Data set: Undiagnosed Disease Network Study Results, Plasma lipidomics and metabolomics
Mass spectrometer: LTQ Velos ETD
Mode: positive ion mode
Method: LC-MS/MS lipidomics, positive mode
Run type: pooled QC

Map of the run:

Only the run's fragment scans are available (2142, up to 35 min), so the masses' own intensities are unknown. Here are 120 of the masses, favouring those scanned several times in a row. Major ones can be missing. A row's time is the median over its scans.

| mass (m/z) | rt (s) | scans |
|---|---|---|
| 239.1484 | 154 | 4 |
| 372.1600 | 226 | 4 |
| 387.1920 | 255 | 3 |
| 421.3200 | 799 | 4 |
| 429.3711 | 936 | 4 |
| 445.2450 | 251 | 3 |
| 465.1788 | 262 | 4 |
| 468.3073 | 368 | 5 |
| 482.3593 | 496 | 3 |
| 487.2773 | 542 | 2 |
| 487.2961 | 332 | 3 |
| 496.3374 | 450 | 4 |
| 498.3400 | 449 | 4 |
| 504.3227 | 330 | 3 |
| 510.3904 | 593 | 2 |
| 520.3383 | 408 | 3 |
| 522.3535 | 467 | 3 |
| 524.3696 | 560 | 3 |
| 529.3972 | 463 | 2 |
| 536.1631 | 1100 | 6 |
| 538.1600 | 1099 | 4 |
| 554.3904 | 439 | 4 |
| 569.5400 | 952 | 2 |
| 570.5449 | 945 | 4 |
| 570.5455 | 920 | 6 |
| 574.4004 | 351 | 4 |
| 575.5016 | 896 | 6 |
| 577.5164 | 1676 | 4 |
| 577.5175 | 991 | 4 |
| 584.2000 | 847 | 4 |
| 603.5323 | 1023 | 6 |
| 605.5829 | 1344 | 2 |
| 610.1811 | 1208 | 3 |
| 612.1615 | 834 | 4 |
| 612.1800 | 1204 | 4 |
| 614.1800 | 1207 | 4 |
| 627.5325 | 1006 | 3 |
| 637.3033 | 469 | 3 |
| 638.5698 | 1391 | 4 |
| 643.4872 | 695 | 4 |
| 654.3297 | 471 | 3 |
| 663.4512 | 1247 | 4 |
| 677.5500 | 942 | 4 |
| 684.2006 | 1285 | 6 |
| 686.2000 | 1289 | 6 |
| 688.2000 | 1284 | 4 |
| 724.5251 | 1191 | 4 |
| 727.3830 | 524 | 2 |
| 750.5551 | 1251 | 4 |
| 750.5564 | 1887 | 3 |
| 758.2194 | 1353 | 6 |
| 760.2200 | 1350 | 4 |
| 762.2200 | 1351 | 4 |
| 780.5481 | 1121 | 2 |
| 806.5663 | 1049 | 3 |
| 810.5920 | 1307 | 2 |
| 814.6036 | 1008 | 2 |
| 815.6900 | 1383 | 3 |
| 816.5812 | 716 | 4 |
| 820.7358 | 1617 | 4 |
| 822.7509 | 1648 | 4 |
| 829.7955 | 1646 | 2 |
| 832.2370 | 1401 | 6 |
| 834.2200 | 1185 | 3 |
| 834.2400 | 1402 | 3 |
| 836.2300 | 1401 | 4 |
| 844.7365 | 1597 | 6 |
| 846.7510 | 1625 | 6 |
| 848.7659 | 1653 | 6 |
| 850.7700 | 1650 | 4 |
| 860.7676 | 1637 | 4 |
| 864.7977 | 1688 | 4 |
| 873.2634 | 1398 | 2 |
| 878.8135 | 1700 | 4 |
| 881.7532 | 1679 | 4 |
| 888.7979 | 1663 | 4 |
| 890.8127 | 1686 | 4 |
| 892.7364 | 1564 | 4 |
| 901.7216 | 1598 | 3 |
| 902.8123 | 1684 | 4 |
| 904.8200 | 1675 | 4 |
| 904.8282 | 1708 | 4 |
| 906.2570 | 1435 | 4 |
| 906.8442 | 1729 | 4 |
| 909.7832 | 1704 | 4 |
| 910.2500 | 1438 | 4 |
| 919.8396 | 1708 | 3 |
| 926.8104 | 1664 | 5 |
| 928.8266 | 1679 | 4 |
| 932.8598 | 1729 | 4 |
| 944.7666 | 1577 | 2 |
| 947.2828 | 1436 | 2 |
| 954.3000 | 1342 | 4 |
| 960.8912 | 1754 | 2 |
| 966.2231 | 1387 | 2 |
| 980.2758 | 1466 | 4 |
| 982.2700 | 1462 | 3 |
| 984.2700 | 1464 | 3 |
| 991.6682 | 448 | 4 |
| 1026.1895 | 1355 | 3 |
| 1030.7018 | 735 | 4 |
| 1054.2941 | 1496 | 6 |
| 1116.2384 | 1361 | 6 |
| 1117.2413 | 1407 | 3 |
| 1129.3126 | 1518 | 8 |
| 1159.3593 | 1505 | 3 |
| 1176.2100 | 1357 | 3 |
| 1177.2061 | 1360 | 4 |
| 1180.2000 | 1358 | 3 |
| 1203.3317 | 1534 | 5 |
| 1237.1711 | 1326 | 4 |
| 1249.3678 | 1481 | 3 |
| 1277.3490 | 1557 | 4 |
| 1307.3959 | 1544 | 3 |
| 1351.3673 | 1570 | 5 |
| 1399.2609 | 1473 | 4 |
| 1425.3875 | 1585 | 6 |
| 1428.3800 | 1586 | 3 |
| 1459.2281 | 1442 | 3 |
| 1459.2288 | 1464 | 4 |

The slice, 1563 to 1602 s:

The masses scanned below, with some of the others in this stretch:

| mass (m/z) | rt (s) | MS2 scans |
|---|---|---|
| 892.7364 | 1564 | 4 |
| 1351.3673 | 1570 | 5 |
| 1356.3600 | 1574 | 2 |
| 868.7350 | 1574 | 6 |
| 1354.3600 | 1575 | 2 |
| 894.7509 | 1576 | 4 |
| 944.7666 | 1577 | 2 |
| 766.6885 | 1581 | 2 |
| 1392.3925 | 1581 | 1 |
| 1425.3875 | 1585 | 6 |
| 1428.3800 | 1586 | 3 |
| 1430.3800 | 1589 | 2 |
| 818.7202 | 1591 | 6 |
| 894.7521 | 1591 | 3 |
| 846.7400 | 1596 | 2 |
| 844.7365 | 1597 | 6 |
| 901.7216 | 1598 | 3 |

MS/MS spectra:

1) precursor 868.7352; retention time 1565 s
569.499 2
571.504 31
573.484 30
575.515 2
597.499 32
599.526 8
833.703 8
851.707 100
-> Best ion formula, uncertain: C55H98NO6+.
Peaks: m/z 573.484 C37H65O4+ | m/z 833.703 C55H93O5+ loss of H2O + NH3 | m/z 851.707 C55H95O6+ loss of NH3

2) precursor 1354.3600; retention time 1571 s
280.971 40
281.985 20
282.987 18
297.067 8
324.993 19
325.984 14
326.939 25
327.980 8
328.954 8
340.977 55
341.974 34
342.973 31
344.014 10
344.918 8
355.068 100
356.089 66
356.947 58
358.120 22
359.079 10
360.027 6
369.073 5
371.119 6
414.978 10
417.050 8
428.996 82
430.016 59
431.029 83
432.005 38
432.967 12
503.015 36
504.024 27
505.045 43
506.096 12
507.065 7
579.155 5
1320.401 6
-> Likely siloxane background ion. A better scan would help confirm this. Estimated probability 0.93.

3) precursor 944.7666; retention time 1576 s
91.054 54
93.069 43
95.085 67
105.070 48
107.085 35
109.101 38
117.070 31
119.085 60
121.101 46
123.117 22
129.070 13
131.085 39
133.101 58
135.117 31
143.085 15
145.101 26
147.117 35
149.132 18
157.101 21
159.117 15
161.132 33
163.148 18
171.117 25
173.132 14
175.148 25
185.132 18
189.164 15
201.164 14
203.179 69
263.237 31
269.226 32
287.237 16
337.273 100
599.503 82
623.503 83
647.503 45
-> triacylglycerol; TG 58:10; C61H98O6; [M+NH4]+. Only the total of carbons and double bonds is known.
Peaks: m/z 91.054 C7H7+ | m/z 93.069 C7H9+ | m/z 95.085 C7H11+ | m/z 105.070 C8H9+ | m/z 107.085 C8H11+ | m/z 109.101 C8H13+ | m/z 117.070 C9H9+ | m/z 119.085 C9H11+ | m/z 121.101 C9H13+ | m/z 123.117 C9H15+ | m/z 129.070 C10H9+ | m/z 131.085 C10H11+ | m/z 133.101 C10H13+ | m/z 135.117 C10H15+ | m/z 143.085 C11H11+ | m/z 145.101 C11H13+ | m/z 147.117 C11H15+ | m/z 149.132 C11H17+ | m/z 157.101 C12H13+ | m/z 159.117 C12H15+ | m/z 161.132 C12H17+ | m/z 163.148 C12H19+ | m/z 171.117 C13H15+ | m/z 173.132 C13H17+ | m/z 175.148 C13H19+ | m/z 185.132 C14H17+ | m/z 189.164 C14H21+ | m/z 201.164 C15H21+ | m/z 203.179 C15H23+ | m/z 263.237 C18H31O+ | m/z 269.226 C20H29+ | m/z 287.237 C20H31O+ | m/z 337.273 C21H37O3+ | m/z 599.503 C39H67O4+ | m/z 623.503 C41H67O4+ | m/z 647.503 C43H67O4+

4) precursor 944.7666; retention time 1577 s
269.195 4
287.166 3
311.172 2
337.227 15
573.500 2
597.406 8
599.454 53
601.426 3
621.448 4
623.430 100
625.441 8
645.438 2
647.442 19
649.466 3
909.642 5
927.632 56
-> Best ion formula, uncertain: C61H102NO6+. A better scan would help confirm this. Estimated probability 0.78.
Peaks: m/z 599.454 C37H61NO5+• | m/z 621.448 C40H61O5+ | m/z 623.430 C39H59O6+

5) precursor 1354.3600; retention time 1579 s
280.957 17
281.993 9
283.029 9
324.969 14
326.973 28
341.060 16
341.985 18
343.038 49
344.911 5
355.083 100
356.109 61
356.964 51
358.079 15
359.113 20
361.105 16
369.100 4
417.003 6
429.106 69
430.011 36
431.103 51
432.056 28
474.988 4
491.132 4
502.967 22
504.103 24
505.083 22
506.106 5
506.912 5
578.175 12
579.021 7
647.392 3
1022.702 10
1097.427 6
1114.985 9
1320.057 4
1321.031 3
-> Likely siloxane background ion. A better scan would help confirm this. Estimated probability 0.93.

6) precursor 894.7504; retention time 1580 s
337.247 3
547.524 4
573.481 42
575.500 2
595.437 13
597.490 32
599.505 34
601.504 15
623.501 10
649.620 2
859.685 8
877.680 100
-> triacylglycerol; TG 54:7; C57H96O6; [M+NH4]+.
Peaks: m/z 595.437 C38H59O5+ | m/z 597.490 C39H65O4+ | m/z 599.505 C39H67O4+ | m/z 601.504 C38H67NO4+• | m/z 623.501 C41H67O4+

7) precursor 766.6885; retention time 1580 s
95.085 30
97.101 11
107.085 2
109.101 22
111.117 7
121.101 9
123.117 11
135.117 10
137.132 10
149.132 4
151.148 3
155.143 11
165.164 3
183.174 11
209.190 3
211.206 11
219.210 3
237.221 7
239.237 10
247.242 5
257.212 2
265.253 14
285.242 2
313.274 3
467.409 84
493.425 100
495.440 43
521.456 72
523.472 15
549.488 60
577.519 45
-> triacylglycerol; TG 44:1; C47H88O6; [M+NH4]+. Sum composition; the individual chains are not resolved.
Peaks: m/z 95.085 C7H11+ | m/z 97.101 C7H13+ | m/z 109.101 C8H13+ | m/z 111.117 C8H15+ | m/z 121.101 C9H13+ | m/z 123.117 C9H15+ | m/z 135.117 C10H15+ | m/z 137.132 C10H17+ | m/z 149.132 C11H17+ | m/z 155.143 C10H19O+ | m/z 183.174 C12H23O+ | m/z 211.206 C14H27O+ | m/z 237.221 C16H29O+ | m/z 239.237 C16H31O+ | m/z 247.242 C18H31+ | m/z 265.253 C18H33O+ | m/z 467.409 C29H55O4+ | m/z 493.425 C31H57O4+ | m/z 495.440 C31H59O4+ | m/z 521.456 C33H61O4+ | m/z 523.472 C33H63O4+ | m/z 549.488 C35H65O4+ | m/z 577.519 C37H69O4+

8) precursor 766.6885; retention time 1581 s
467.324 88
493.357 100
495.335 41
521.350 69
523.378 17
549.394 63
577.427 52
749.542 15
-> Ion formula C47H92NO6+; adduct and structure open. A better scan would help confirm this. Some main peaks are unassigned, so the spectrum may be mixed.

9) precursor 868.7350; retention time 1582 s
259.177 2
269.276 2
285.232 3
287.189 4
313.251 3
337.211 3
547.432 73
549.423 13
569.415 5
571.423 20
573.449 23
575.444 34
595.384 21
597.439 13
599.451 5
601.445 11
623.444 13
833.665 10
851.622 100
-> Best ion formula, uncertain: C55H98NO6+. Some main peaks are unassigned, so the spectrum may be mixed.

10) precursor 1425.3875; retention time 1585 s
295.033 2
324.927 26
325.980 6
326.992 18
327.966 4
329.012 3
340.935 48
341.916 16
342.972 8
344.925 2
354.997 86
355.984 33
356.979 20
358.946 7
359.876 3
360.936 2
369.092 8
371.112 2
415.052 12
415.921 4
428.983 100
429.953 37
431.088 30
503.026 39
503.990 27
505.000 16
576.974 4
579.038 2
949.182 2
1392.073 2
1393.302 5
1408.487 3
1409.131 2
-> Likely siloxane background ion. A better scan would help confirm this. Estimated probability 0.93.

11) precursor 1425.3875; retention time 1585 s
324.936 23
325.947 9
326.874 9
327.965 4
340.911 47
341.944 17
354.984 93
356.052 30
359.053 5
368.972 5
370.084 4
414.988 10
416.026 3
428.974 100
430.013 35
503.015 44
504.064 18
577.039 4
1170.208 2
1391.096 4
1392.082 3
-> Likely siloxane background ion. A better scan would help confirm this. Estimated probability 0.93.

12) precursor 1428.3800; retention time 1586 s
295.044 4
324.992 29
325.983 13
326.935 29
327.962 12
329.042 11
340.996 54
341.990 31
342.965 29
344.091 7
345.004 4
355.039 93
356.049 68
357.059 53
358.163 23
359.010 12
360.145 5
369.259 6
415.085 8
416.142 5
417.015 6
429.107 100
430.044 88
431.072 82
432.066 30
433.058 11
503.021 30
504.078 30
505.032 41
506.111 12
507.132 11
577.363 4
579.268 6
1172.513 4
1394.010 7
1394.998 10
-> Likely siloxane background ion. A better scan would help confirm this. Estimated probability 0.93.

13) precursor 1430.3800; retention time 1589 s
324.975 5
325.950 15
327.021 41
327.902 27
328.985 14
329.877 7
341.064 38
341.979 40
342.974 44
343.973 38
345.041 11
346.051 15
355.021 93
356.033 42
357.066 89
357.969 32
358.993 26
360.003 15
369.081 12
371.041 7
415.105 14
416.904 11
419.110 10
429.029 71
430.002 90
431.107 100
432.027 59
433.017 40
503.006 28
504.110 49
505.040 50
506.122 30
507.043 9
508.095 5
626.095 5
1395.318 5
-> Likely siloxane background ion. A better scan would help confirm this. Estimated probability 0.93.

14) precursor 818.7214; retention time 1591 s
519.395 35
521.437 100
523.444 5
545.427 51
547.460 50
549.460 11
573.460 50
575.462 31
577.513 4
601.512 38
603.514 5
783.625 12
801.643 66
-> Ion formula C51H96NO6+; adduct and structure open. Some main peaks are unassigned, so the spectrum may be mixed.

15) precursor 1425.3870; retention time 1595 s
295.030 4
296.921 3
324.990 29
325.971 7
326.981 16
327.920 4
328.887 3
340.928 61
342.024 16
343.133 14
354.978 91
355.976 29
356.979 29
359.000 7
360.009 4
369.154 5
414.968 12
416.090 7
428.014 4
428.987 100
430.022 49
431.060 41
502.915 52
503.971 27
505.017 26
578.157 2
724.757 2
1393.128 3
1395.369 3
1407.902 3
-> Likely siloxane background ion. A better scan would help confirm this. Estimated probability 0.93.

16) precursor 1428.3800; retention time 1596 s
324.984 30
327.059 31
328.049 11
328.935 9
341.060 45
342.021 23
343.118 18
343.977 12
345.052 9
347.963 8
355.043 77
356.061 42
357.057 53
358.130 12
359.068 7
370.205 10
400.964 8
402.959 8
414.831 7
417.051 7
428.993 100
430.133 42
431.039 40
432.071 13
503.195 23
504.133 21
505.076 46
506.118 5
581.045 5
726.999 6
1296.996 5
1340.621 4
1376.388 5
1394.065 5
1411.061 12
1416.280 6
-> Likely siloxane background ion. A better scan would help confirm this. Estimated probability 0.93.

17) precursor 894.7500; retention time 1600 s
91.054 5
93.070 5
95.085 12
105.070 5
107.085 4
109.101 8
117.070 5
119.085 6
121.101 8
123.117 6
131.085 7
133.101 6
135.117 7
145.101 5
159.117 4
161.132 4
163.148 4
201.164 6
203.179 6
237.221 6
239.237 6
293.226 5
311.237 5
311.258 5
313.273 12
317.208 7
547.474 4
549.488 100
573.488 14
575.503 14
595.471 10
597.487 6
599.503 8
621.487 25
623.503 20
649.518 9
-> Lipid: TG 54:7 (C57H96O6, [M+NH4]+).
Peaks: m/z 91.054 C7H7+ | m/z 93.070 C7H9+ | m/z 95.085 C7H11+ | m/z 105.070 C8H9+ | m/z 107.085 C8H11+ | m/z 109.101 C8H13+ | m/z 117.070 C9H9+ | m/z 119.085 C9H11+ | m/z 121.101 C9H13+ | m/z 123.117 C9H15+ | m/z 131.085 C10H11+ | m/z 133.101 C10H13+ | m/z 135.117 C10H15+ | m/z 145.101 C11H13+ | m/z 159.117 C12H15+ | m/z 161.132 C12H17+ | m/z 201.164 C15H21+ | m/z 203.179 C15H23+ | m/z 237.221 C16H29O+ | m/z 239.237 C16H31O+ | m/z 293.226 C22H29+ | m/z 311.237 C22H31O+ | m/z 311.258 C19H35O3+ | m/z 313.273 C19H37O3+ | m/z 549.488 C35H65O4+ | m/z 573.488 C37H65O4+ | m/z 575.503 C37H67O4+ | m/z 595.471 C39H63O4+ | m/z 597.487 C39H65O4+ | m/z 599.503 C39H67O4+ | m/z 621.487 C41H65O4+ | m/z 623.503 C41H67O4+ | m/z 649.518 C43H69O4+

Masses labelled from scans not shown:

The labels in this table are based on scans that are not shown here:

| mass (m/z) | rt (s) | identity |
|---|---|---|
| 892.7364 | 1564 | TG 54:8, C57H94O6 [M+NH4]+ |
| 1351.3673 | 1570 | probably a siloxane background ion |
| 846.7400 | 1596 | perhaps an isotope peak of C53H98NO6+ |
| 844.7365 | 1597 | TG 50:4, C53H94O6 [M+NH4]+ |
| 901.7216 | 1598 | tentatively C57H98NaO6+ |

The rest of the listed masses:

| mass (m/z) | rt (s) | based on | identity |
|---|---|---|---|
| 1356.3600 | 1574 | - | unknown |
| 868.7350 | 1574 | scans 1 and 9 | tentatively C55H98NO6+ |
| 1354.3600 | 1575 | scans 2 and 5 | probably a siloxane background ion |
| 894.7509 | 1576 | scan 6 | TG 54:7, C57H96O6 [M+NH4]+ |
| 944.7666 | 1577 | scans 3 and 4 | TG 58:10, C61H98O6 [M+NH4]+ |
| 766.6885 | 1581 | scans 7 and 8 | TG 44:1, C47H88O6 [M+NH4]+ |
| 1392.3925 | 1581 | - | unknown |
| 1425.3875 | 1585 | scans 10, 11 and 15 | probably a siloxane background ion |
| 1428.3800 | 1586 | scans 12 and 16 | probably a siloxane background ion |
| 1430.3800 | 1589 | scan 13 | probably a siloxane background ion |
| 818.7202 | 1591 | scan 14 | probably C51H96NO6+ (the spectrum may be mixed) |
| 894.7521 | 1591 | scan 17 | TG 54:7, C57H96O6 [M+NH4]+ |